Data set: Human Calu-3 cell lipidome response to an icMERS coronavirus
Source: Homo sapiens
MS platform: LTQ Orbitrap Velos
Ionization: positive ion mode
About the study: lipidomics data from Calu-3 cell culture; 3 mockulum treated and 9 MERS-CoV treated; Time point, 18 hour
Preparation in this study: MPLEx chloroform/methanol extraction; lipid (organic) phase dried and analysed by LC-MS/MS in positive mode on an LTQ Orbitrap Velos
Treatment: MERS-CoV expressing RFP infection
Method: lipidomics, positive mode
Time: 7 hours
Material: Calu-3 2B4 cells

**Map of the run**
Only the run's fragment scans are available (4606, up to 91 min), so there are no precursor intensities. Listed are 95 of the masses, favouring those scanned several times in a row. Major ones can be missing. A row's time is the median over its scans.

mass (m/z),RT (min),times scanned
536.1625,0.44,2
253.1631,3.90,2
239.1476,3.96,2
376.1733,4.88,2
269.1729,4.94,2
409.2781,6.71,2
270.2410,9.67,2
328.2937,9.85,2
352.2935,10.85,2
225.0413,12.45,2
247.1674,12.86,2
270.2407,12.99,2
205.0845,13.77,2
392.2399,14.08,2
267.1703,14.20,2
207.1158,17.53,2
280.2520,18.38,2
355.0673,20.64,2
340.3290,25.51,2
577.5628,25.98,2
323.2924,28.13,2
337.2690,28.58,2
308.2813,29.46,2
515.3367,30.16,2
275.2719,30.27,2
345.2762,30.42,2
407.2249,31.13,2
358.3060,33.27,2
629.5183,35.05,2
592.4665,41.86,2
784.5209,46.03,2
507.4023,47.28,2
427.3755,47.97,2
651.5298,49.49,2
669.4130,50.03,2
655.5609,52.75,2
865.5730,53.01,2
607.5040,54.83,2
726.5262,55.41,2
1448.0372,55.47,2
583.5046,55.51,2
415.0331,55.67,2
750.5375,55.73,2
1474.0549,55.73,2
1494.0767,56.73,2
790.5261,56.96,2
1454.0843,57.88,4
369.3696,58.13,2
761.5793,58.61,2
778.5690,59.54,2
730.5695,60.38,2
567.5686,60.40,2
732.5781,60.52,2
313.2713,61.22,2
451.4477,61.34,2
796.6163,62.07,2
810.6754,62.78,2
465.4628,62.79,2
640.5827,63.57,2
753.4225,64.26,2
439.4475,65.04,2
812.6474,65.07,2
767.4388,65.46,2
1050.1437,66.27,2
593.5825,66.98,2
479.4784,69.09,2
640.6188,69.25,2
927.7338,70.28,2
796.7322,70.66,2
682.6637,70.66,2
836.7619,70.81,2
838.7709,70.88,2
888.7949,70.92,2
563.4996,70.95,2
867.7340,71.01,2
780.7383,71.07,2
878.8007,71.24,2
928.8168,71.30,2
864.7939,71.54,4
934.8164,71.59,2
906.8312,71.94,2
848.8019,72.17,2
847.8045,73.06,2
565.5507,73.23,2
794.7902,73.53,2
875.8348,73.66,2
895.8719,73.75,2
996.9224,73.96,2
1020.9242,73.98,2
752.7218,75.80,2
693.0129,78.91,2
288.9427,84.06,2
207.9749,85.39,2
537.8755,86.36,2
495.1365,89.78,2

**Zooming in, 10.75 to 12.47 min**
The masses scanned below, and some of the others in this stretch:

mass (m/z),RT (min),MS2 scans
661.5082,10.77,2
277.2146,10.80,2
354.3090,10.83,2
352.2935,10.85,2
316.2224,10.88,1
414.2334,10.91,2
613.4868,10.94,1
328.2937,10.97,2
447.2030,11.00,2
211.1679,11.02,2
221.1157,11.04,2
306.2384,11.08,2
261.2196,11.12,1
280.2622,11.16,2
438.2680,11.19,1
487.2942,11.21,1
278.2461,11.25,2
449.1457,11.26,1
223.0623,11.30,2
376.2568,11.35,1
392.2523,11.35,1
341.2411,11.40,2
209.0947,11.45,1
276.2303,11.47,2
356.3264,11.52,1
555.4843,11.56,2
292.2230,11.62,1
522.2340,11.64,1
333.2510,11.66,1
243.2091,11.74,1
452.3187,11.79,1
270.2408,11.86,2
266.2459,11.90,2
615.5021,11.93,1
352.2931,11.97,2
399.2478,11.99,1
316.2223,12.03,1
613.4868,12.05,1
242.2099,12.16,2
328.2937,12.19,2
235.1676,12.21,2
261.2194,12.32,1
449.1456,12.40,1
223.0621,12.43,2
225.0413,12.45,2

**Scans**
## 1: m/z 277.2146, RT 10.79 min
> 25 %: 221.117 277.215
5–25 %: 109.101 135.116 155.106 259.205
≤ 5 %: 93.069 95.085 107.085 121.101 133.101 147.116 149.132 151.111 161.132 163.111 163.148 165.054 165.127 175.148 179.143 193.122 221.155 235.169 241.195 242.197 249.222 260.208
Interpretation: Best ion formula, uncertain: C18H29O2+.

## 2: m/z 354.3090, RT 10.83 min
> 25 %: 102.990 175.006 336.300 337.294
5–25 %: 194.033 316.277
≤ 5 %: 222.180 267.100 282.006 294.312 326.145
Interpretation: Likely siloxane background ion. A better scan would help confirm this. (p = 0.93)

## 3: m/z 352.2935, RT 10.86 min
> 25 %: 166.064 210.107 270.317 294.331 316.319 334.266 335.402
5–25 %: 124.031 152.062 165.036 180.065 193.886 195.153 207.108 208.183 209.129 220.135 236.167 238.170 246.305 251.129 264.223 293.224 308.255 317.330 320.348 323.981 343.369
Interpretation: Best ion formula, uncertain: C20H38N3O2+. A better scan would help confirm this. Some main peaks are unassigned, so the spectrum may be mixed.

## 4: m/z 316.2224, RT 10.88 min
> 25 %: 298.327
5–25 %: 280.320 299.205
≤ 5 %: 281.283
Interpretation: Best ion formula, uncertain: C18H31NNaO2+. Another ion of the same compound would help confirm this. Some main peaks are unassigned, so the spectrum may be mixed.

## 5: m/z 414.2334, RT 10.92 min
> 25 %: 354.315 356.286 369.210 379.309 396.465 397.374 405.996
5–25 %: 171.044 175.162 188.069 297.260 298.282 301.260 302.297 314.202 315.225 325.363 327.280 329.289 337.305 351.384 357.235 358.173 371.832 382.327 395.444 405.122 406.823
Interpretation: Composition C21H33N3NaO4+; not identified further. Another ion of the same compound would help confirm this.

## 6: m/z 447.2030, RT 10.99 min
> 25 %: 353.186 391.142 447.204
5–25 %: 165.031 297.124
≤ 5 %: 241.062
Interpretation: Precursor loses C4H8 to 391.142. Candidate ion formulas, none certain: C21H37O6P2+, score 0.39.

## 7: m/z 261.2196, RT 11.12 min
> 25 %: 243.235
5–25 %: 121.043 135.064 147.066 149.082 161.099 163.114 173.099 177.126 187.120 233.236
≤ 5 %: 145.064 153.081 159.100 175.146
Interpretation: Unassigned.

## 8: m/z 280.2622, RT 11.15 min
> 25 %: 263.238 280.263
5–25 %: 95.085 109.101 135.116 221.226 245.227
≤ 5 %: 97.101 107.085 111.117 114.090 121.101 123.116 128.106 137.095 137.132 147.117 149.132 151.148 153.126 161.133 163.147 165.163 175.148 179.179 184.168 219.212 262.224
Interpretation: Composition C18H34NO+; not identified further.

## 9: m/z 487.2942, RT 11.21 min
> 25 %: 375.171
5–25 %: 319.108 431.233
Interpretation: Tentatively CC(C)(C)c1cc2c(c(C(C)(C)C)c1)OP(=O)(O)Oc1c(cc(C(C)(C)C)cc1C(C)(C)C)C2 (C29H43O4P, [M+H]+). (p = 0.53). Class: Organic phosphoric acids and derivatives.
Structure candidates for C29H43O4P [M+H]+, most likely first: CC(C)(C)c1cc2c(c(C(C)(C)C)c1)OP(=O)(O)Oc1c(cc(C(C)(C)C)cc1C(C)(C)C)C2 0.53 | CC(C)(C)c1ccc2c(C(C)(C)C)c1Cc1c(C(C)(C)C)ccc(c1C(C)(C)C)OP(=O)(O)O2 0.04 | COP1(=O)Oc2c(cc(C(C)(C)C)cc2C(C)(C)C)-c2cc(C(C)(C)C)cc(C(C)(C)C)c2O1 0.04 | CC(C)(C)c1cc2c(c(C(C)(C)C)c1)Cc1c(cc(C(C)(C)C)cc1C(C)(C)C)OP(=O)(O)O2 0.04 | not listed 0.35
Peaks: 431.233: C25H36O4P+ | 375.171: C21H28O4P+ | 319.108: C17H20O4P+

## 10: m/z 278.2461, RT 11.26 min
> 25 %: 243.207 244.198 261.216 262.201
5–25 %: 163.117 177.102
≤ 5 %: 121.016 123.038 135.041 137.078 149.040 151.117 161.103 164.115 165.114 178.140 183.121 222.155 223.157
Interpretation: Best ion formula, uncertain: C18H32NO+. Some main peaks are unassigned, so the spectrum may be mixed.

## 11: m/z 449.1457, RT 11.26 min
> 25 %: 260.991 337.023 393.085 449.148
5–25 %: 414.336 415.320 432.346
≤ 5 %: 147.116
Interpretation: Precursor loses C4H8 to 393.085. By mass alone: 147.116 C11H15+. Candidate ion formulas, none certain: C20H25N4O6S+, score 0.41.

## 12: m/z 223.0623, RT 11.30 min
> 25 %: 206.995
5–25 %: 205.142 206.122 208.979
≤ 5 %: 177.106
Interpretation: Likely siloxane background ion. A better scan would help confirm this. (p = 0.93)

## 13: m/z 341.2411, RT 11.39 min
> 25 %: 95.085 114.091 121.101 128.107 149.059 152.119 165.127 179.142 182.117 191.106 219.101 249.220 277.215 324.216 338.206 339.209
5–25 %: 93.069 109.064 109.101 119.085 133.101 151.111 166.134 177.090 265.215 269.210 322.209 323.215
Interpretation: Precursor loses NH3 to 324.216. By mass alone: 165.127 C11H17O+, 151.111 C10H15O+, 133.101 C10H13+, 128.107 C7H14NO+, 121.101 C9H13+, 119.085 C9H11+, 114.091 C6H12NO+, 109.101 C8H13+, 95.085 C7H11+, 93.069 C7H9+.

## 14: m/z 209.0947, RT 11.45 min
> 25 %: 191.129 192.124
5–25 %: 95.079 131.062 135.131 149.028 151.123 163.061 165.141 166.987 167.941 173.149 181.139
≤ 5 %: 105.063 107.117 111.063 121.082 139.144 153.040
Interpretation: Best ion formula, uncertain: C15H13O+. A better scan would help confirm this. Some main peaks are unassigned, so the spectrum may be mixed.

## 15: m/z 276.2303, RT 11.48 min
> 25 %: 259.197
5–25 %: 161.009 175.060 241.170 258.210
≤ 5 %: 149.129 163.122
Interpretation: Composition C18H30NO+; not identified further. A better scan would help confirm this. Some main peaks are unassigned, so the spectrum may be mixed.

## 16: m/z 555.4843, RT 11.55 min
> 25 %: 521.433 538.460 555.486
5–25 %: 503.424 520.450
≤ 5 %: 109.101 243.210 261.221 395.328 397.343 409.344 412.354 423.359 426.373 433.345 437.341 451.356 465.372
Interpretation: Best ion formula, uncertain: C36H63N2O2+. A better scan would help confirm this.

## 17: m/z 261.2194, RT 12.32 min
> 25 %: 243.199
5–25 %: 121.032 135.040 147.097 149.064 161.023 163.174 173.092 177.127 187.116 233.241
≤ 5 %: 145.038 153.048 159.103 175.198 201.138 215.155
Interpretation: Composition C18H29O+; not identified further. A better scan would help confirm this. Some main peaks are unassigned, so the spectrum may be mixed.

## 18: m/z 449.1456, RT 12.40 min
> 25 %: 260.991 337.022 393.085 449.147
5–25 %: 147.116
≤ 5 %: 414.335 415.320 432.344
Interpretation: Precursor loses C4H8 to 393.085. Candidate ion formulas, none certain: C20H25N4O6S+, score 0.63. The first would be C20H24N4O6S as [M+H]+. Assuming C20H25N4O6S+: assigned ions: 393.085 C16H17N4O6S+, 337.022 C12H9N4O6S+, 260.991 C6H5N4O6S+, 147.116 C11H15+.

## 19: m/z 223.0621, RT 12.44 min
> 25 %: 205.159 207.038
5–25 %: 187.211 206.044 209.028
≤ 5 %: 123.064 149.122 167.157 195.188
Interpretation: Likely siloxane background ion. A better scan would help confirm this. (p = 0.93)

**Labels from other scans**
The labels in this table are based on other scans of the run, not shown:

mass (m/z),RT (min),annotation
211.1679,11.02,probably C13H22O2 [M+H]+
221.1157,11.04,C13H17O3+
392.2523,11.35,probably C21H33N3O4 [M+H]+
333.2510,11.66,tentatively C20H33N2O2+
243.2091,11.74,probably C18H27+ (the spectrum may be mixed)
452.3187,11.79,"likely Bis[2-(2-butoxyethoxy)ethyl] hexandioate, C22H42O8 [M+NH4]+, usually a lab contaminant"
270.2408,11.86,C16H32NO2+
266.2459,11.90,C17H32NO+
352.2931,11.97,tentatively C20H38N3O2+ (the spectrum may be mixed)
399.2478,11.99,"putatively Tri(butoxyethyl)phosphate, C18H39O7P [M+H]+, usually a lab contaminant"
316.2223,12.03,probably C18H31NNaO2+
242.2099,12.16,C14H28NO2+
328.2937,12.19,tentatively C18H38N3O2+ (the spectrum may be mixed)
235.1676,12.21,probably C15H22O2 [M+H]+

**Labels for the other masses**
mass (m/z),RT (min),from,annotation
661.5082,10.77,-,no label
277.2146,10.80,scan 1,tentatively C18H29O2+
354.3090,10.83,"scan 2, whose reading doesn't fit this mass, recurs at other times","no label (perhaps background, or a peak's tail)"
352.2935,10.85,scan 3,tentatively C20H38N3O2+ (the spectrum may be mixed)
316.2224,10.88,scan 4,tentatively C18H31NNaO2+ (the spectrum may be mixed)
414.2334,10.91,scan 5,probably C21H33N3NaO4+
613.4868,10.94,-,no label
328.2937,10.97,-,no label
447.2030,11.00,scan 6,no label
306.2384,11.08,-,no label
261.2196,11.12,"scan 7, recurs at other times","no label (perhaps background, or a peak's tail)"
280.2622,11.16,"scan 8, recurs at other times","probably C18H34NO+ (perhaps background, or a peak's tail)"
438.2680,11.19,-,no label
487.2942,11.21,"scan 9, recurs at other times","tentatively CC(C)(C)c1cc2c(c(C(C)(C)C)c1)OP(=O)(O)Oc1c(cc(C(C)(C)C)cc1C(C)(C)C)C2, C29H43O4P [M+H]+, usually a lab contaminant (perhaps background, or a peak's tail)"
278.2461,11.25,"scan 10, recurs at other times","tentatively C18H32NO+ (the spectrum may be mixed) (perhaps background, or a peak's tail)"
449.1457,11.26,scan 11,no label
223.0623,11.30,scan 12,probably a siloxane background ion
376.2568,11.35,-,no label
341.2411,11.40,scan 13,no label
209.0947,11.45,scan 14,tentatively C15H13O+ (the spectrum may be mixed)
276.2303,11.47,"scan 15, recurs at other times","probably C18H30NO+ (the spectrum may be mixed) (perhaps background, or a peak's tail)"
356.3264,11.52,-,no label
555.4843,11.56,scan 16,tentatively C36H63N2O2+
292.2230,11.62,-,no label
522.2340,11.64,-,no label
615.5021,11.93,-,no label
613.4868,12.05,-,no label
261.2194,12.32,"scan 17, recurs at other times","probably C18H29O+ (the spectrum may be mixed) (perhaps background, or a peak's tail)"
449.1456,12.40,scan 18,no label
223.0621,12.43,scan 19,probably a siloxane background ion
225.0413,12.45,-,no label